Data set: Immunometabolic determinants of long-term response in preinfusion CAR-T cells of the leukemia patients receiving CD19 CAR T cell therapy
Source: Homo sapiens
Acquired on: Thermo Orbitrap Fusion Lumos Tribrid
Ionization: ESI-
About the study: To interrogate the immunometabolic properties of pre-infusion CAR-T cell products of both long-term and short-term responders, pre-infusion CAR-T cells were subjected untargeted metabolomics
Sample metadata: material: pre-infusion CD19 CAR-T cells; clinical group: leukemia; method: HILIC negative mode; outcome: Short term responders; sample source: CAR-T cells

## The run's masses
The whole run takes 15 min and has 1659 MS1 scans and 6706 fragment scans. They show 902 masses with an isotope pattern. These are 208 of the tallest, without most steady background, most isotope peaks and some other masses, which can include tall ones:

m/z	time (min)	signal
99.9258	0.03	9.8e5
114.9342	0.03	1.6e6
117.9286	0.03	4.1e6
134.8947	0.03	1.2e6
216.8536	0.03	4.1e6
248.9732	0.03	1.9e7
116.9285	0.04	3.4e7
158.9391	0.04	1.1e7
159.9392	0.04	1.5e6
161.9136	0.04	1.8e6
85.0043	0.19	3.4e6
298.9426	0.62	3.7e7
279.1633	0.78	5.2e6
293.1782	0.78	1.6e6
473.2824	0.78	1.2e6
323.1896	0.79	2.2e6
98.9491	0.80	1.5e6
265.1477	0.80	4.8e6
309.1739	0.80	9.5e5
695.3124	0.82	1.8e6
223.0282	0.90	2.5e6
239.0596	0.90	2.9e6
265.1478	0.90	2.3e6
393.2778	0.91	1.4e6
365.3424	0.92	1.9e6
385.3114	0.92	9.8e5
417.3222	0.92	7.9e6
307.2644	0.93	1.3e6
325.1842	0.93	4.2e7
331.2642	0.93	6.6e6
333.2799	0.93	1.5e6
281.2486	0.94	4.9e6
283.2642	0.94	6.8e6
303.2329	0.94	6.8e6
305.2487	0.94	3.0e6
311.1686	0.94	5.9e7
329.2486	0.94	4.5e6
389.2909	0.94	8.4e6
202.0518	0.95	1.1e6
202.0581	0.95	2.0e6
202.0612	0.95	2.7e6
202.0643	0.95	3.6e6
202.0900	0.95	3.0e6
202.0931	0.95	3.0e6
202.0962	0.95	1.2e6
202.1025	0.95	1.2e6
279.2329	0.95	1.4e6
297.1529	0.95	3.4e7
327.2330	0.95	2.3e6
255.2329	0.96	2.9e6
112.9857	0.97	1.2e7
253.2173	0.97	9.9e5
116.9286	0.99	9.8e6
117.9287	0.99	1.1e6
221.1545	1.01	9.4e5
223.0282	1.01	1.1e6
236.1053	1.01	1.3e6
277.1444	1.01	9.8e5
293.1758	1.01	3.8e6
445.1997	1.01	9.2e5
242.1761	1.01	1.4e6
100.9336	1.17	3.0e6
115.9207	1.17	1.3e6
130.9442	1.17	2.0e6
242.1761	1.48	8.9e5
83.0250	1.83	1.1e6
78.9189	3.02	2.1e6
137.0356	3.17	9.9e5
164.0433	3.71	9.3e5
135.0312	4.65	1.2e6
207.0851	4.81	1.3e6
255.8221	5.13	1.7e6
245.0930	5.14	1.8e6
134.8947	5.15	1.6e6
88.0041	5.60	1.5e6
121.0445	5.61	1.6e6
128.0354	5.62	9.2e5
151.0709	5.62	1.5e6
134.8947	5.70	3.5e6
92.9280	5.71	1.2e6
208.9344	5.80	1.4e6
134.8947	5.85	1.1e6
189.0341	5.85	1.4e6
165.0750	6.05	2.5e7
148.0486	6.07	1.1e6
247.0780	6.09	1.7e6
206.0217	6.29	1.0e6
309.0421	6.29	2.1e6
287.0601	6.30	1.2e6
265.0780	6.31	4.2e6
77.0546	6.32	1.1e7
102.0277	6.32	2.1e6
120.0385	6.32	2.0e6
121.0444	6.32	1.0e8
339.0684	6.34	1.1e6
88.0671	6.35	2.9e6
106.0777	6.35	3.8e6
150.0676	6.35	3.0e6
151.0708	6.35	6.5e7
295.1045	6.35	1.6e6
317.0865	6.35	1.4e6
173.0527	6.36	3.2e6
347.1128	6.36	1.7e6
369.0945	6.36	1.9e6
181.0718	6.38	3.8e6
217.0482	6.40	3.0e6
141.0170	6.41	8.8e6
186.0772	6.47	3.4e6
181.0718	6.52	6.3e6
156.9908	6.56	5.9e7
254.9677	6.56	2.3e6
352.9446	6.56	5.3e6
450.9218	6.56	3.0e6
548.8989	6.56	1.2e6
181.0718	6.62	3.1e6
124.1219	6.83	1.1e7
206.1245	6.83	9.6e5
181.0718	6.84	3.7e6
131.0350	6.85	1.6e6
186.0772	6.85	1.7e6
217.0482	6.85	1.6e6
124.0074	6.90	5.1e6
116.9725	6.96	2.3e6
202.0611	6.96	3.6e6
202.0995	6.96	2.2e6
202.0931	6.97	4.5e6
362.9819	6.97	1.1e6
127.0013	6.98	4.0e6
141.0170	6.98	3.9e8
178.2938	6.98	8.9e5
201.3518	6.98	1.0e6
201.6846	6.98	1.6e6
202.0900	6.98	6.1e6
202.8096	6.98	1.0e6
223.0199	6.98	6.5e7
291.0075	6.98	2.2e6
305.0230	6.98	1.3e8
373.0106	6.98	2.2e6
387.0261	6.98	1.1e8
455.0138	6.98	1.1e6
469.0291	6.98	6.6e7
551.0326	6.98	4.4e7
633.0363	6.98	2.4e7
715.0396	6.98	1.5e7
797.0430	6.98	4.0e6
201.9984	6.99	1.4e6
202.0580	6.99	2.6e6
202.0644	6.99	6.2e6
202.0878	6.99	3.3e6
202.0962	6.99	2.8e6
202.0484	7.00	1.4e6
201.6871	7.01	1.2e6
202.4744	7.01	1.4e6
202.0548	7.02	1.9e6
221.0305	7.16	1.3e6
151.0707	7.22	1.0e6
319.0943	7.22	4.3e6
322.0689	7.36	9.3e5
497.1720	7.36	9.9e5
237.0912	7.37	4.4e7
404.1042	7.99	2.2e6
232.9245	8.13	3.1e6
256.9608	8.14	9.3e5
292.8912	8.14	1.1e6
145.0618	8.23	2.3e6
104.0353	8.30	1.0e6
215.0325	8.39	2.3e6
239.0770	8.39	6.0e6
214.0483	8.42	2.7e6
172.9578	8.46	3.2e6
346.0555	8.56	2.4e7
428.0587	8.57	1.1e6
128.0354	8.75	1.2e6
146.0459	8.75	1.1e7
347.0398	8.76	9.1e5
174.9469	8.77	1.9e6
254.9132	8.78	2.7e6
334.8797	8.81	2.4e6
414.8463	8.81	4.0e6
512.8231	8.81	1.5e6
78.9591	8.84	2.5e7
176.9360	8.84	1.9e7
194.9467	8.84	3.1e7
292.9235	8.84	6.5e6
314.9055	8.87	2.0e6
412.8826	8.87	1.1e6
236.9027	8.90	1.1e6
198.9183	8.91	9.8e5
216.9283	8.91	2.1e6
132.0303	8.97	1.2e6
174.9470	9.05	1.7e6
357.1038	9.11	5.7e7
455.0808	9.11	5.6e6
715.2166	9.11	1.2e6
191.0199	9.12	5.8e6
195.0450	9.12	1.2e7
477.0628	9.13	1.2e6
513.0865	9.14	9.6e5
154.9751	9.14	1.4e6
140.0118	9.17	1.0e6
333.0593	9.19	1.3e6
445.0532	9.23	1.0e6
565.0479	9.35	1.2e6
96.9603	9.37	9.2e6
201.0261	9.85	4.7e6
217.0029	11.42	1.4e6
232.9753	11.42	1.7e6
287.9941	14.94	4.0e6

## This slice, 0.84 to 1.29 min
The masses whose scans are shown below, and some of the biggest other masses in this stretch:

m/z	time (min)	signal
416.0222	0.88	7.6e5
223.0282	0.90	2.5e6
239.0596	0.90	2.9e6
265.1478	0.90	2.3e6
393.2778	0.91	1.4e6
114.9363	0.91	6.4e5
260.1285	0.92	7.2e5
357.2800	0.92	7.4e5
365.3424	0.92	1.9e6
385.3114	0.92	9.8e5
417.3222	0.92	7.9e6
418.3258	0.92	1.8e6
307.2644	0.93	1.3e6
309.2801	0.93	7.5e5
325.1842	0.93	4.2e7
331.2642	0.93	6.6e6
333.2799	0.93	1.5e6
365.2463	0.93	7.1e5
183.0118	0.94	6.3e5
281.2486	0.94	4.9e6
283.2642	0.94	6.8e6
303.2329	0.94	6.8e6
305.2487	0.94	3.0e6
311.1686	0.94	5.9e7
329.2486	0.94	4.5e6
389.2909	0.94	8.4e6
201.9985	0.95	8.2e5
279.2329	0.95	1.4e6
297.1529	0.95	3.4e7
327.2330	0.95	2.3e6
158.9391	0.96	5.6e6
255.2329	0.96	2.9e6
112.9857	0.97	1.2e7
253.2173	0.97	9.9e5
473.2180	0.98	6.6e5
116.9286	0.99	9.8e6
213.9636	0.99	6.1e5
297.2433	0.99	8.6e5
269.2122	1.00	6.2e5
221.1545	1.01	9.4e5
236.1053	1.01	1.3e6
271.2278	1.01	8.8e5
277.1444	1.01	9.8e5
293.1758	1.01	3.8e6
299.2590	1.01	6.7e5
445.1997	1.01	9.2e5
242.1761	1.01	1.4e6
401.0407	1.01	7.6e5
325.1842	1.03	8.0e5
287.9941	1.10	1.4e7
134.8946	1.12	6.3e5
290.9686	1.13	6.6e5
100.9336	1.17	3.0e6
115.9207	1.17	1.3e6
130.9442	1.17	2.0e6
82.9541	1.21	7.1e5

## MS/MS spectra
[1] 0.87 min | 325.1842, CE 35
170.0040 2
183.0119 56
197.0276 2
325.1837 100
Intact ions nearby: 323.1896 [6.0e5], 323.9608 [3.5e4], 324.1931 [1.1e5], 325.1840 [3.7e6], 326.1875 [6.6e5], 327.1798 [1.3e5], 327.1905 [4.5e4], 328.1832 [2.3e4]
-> [M-H]- of C18H30O3S; a weak lead is 4-dodecan-6-ylbenzenesulfonic acid, CCCCCCC(CCCCC)c1ccc(S(=O)(=O)O)cc1 or something close to it. Class: Benzene and substituted derivatives.
Peak formulas, by exact mass:
  183.0119 C8H7O3S-
  325.1837 C18H29O3S- precursor

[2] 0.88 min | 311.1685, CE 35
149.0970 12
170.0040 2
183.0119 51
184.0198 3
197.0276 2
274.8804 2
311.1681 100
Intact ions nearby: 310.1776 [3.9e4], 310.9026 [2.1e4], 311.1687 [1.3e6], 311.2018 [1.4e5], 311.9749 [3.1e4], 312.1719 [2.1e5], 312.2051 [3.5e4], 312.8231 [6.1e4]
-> Composition C17H27O3S-; not identified further.
Peak formulas, by exact mass:
  149.0970 C10H13O-
  183.0119 C8H7O3S-
  311.1681 C17H27O3S- precursor

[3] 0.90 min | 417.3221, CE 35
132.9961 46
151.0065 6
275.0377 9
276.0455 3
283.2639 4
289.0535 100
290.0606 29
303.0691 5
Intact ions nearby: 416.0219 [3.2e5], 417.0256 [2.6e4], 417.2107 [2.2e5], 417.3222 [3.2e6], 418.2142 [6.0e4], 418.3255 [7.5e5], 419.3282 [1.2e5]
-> Best ion formula, uncertain: C23H45O6-. A better scan would help confirm this.

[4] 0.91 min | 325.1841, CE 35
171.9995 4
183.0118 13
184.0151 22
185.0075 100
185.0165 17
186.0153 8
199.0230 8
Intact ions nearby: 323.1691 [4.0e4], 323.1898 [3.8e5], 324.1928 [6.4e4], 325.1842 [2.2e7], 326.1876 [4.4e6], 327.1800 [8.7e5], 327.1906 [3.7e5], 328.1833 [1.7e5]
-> Composition C18H29O3S-; not identified further. A better scan would help confirm this. Much of the strong signal is not assigned to this ion.

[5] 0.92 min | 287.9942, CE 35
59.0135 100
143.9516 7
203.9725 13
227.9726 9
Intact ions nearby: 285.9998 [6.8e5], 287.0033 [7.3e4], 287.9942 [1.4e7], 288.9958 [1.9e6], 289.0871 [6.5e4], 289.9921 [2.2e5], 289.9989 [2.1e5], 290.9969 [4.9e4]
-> Formula candidates: C8H8N3O5P2- 0.56. The first would be C8H9N3O5P2 as [M-H]-. Under C8H8N3O5P2-: fragments: 227.9726 C6H4N3O3P2-, 203.9725 C4H4N3O3P2-, 59.0135 C2H3O2-. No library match.

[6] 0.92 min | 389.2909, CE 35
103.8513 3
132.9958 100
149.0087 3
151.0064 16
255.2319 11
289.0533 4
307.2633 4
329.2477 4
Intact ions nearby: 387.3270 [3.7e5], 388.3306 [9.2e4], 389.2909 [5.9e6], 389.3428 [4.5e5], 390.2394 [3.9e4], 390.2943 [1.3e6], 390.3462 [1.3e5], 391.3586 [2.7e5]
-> Best ion formula, uncertain: C21H41O6-. A better scan would help confirm this.

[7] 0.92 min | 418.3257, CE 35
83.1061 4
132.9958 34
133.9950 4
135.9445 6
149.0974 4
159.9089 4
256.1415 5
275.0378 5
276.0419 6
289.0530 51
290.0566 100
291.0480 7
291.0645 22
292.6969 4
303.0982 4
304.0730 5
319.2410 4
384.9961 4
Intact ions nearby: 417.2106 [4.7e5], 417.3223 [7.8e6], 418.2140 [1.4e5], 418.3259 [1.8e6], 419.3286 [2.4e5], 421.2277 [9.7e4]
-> Best ion formula, uncertain: C23H45O6-. What was isolated is the M+1 isotope of that ion.

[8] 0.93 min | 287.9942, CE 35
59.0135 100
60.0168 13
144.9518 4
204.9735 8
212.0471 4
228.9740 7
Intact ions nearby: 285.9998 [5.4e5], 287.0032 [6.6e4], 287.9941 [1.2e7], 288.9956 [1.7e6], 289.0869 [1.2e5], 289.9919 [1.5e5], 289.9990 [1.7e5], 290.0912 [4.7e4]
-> Small ions: 59.0135 C2H3O2-. Formula candidates: C8H8N3O5P2- 0.15. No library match.

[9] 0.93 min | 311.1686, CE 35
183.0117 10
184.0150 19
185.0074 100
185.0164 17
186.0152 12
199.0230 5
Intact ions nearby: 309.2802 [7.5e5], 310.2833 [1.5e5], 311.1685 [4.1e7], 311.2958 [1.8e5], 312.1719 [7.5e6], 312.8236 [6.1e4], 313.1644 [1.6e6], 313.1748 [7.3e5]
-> Composition C17H27O3S-; not identified further. A better scan would help confirm this. Much of the strong signal is not assigned to this ion.

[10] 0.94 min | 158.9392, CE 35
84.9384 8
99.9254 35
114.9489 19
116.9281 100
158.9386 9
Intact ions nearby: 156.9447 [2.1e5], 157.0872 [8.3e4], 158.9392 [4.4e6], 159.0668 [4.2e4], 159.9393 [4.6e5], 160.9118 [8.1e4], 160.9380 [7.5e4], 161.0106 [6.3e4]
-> Reads as inorganic or metal-containing ion.

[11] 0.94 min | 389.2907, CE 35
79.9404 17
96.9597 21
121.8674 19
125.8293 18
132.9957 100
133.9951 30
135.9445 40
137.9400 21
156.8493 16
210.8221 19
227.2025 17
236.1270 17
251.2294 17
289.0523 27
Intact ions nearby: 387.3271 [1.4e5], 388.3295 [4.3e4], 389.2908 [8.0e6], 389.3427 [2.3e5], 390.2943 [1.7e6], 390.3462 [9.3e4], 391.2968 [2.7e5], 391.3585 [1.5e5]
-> Best ion formula, uncertain: C21H41O6-. A better scan would help confirm this. Much of the strong signal is not assigned to this ion.

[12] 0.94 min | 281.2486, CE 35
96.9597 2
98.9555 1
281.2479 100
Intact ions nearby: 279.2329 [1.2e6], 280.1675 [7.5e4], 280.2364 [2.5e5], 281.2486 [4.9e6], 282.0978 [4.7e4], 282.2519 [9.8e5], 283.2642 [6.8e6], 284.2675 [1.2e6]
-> Best ion formula, uncertain: C18H33O2-. A better scan would help confirm this.

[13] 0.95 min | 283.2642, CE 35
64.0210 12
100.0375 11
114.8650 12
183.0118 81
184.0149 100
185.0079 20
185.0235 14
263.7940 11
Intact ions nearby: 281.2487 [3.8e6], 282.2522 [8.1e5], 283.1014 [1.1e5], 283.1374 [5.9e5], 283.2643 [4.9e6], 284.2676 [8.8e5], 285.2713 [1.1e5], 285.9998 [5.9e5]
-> Best ion formula, uncertain: C18H35O2-. A better scan would help confirm this. Much of the strong signal is not assigned to this ion.

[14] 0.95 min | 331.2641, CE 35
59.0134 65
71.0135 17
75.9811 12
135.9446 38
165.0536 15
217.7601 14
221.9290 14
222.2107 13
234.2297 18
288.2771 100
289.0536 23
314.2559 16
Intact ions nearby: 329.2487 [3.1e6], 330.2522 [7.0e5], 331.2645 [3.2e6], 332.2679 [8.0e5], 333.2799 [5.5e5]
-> Composition C22H35O2-; not identified further. A better scan would help confirm this. Much of the strong signal is not assigned to this ion.

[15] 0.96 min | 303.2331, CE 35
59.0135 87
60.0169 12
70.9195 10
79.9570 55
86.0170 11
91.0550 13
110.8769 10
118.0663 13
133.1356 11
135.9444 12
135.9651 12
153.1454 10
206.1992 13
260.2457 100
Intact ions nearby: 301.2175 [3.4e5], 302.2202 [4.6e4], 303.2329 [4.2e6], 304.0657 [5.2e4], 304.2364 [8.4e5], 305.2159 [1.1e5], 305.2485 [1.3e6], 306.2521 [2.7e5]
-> Composition C20H31O2-; not identified further. A better scan would help confirm this. Much of the strong signal is not assigned to this ion.

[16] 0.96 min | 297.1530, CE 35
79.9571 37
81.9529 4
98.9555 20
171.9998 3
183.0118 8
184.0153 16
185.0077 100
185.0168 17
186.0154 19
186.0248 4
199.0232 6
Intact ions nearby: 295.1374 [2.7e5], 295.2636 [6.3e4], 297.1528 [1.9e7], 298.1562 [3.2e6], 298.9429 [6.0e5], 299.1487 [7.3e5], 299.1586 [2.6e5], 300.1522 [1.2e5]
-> Composition C16H25O3S-; not identified further. A better scan would help confirm this. Much of the strong signal is not assigned to this ion.

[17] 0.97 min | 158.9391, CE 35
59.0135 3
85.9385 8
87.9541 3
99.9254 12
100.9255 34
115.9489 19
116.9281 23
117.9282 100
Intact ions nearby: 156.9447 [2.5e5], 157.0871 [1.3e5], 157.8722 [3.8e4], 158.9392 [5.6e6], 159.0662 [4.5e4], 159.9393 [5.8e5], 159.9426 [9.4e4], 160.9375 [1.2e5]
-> Reads as inorganic or metal-containing ion.

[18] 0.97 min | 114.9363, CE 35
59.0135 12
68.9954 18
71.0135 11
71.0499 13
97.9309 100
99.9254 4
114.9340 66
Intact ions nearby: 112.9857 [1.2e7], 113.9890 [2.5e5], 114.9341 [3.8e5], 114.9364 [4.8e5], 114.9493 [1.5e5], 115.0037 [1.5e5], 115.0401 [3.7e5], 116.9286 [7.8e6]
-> No formula scored well. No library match. The spectrum may be mixed.

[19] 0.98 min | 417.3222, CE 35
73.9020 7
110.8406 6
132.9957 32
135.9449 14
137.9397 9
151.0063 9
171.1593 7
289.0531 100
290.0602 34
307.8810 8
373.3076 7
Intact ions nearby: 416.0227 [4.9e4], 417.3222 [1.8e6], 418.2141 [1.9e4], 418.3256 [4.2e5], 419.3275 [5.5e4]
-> Best ion formula, uncertain: C23H45O6-. A better scan would help confirm this.

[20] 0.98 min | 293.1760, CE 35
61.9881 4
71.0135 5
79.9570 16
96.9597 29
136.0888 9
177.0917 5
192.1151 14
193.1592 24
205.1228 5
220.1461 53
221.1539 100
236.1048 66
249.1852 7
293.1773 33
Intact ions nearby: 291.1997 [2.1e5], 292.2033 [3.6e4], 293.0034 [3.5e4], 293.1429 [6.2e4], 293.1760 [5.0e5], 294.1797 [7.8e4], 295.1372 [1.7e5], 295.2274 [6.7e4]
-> The ion is best explained as C17H25O4-.
Peak formulas, by exact mass:
  71.0135 C3H3O2-
  177.0917 C11H13O2-
  192.1151 C12H16O2-•
  193.1592 C13H21O-
  205.1228 C13H17O2- loss of C4H8O2
  220.1461 C14H20O2-•
  221.1539 C14H21O2- loss of C3H4O2
  236.1048 C13H16O4-•
  249.1852 C16H25O2- loss of CO2
  293.1773 C17H25O4- precursor

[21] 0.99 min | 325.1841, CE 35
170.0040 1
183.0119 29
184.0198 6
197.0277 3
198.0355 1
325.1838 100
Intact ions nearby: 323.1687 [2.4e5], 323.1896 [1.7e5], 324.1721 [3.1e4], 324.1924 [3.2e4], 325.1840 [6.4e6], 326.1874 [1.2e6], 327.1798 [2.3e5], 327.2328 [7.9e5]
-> [M-H]- of C18H30O3S; a weak lead is 4-dodecan-6-ylbenzenesulfonic acid, CCCCCCC(CCCCC)c1ccc(S(=O)(=O)O)cc1 or something close to it. Class: Benzene and substituted derivatives.
Peak formulas, by exact mass:
  183.0119 C8H7O3S-
  184.0198 C8H8O3S-•
  197.0277 C9H9O3S-
  325.1838 C18H29O3S- precursor

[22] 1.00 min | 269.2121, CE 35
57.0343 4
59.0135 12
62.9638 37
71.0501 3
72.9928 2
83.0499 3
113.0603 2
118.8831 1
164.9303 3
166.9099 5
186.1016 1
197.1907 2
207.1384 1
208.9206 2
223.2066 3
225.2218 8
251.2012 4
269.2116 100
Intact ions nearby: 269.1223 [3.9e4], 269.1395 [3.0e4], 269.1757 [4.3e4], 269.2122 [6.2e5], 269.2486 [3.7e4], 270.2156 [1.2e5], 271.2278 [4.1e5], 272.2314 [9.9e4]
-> Best ion formula, uncertain: C16H29O3-.

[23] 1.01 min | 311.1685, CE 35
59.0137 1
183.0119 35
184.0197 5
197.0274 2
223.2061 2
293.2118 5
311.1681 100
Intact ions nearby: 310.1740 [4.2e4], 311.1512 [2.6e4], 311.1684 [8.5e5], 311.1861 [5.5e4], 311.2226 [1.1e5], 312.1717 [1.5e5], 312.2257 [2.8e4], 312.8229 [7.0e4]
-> Ion C17H27O3S-, likely [M-H]- of C17H28O3S; structure open. Class: Benzene and substituted derivatives.
Peak formulas, by exact mass:
  183.0119 C8H7O3S-
  184.0197 C8H8O3S-•
  197.0274 C9H9O3S-
  223.2061 C15H27O- loss of C2O2S
  311.1681 C17H27O3S- precursor
Chance of each structure for C17H28O3S [M-H]-:
  4-undecan-3-ylbenzenesulfonic acid, CCCCCCCCC(CC)c1ccc(S(=O)(=O)O)cc1 (0.13)
  4-undecan-6-ylbenzenesulfonic acid, CCCCCC(CCCCC)c1ccc(S(=O)(=O)O)cc1 (0.11)
  C11-LAS, CCCCCCC(CCCC)c1ccc(S(=O)(=O)O)cc1 (0.07)
  4-undecan-2-ylbenzenesulfonic acid, CCCCCCCCCC(C)c1ccc(S(=O)(=O)O)cc1 (0.07)
  not listed (0.62)

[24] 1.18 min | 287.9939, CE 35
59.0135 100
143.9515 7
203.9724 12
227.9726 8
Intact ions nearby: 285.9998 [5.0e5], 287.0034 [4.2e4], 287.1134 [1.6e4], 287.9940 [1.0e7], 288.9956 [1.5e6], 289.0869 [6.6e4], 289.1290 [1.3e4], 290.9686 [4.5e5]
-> Small ions: 59.0135 C2H3O2-. Formula candidates: C8H6N3O7S- 0.13; C8H8N3O5P2- 0.08. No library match.

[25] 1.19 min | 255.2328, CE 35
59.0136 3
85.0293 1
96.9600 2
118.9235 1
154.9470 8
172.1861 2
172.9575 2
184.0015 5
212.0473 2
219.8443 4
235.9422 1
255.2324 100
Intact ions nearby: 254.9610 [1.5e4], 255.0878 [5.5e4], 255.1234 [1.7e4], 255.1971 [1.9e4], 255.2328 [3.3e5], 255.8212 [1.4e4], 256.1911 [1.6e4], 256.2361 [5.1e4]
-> This mass peaks at the same time as that of scan 6, whose fragments include this mass, so it may be a piece formed before the scan. Going by this scan only: Ion C16H31O2-, likely [M-H]- of C16H32O2; structure open.

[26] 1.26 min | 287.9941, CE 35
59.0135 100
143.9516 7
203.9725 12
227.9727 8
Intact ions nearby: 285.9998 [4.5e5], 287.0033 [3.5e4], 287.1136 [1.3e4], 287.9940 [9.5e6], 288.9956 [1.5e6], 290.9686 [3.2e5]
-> Small ions: 59.0135 C2H3O2-. Formula candidates: C8H8N3O5P2- 0.19. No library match.

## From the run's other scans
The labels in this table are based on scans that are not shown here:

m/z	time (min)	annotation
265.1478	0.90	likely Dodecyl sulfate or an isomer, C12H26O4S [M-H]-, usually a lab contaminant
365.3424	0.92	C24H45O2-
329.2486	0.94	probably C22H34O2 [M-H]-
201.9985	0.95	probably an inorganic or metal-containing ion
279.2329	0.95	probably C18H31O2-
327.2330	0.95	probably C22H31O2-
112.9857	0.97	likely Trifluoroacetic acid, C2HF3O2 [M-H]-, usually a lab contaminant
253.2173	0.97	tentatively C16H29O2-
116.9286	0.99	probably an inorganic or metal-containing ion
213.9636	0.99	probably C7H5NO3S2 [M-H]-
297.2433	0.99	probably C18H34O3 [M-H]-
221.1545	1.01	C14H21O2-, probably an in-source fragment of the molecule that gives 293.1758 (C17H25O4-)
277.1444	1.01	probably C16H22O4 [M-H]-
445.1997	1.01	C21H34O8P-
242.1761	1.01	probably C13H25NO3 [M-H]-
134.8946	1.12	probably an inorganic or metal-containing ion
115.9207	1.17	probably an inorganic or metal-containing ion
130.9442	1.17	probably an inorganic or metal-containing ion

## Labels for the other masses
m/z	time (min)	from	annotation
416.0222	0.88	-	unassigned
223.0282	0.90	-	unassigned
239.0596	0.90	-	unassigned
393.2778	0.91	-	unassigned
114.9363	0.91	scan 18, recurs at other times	unassigned (perhaps background, or a peak's tail)
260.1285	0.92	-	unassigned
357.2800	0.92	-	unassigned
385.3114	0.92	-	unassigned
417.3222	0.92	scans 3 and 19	tentatively C23H45O6-
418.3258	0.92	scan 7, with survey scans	probably an isotope peak of 417.3222
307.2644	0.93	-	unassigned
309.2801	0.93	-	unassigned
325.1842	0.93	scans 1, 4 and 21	tentatively 4-dodecan-6-ylbenzenesulfonic acid or an isomer, C18H30O3S [M-H]-, usually a lab contaminant
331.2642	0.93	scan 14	probably C22H35O2- (the spectrum may be mixed)
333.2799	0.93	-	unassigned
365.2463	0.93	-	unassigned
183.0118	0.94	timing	probably an in-source fragment of the molecule that gives 325.1842 (tentatively 4-dodecan-6-ylbenzenesulfonic acid or an isomer), usually a lab contaminant
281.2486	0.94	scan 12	tentatively C18H33O2-
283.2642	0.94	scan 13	tentatively C18H35O2- (the spectrum may be mixed)
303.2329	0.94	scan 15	probably C20H31O2- (the spectrum may be mixed)
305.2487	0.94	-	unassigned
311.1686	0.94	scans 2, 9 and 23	probably C17H28O3S [M-H]-
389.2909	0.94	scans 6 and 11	tentatively C21H41O6-
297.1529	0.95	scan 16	probably C16H25O3S- (the spectrum may be mixed)
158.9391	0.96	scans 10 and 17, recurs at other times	probably an inorganic or metal-containing ion (perhaps background, or a peak's tail)
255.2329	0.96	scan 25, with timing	C16H31O2-, probably an in-source fragment of the molecule that gives 389.2909 (tentatively C21H41O6-)
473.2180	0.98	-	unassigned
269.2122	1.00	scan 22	tentatively C16H29O3-
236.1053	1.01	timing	probably an in-source fragment of the molecule that gives 293.1758 (C17H25O4-)
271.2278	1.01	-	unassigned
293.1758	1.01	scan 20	C17H25O4-
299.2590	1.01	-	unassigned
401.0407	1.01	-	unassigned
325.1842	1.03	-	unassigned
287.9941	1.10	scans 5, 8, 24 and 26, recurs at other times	unassigned (perhaps background, or a peak's tail)
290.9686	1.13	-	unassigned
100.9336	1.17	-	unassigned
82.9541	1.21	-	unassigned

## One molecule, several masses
- At 0.93 min, 2 masses probably come from one molecule, tentatively 4-dodecan-6-ylbenzenesulfonic acid or an isomer (C18H30O3S), usually a lab contaminant: 325.1842 [M-H]- and 183.0118 fragment.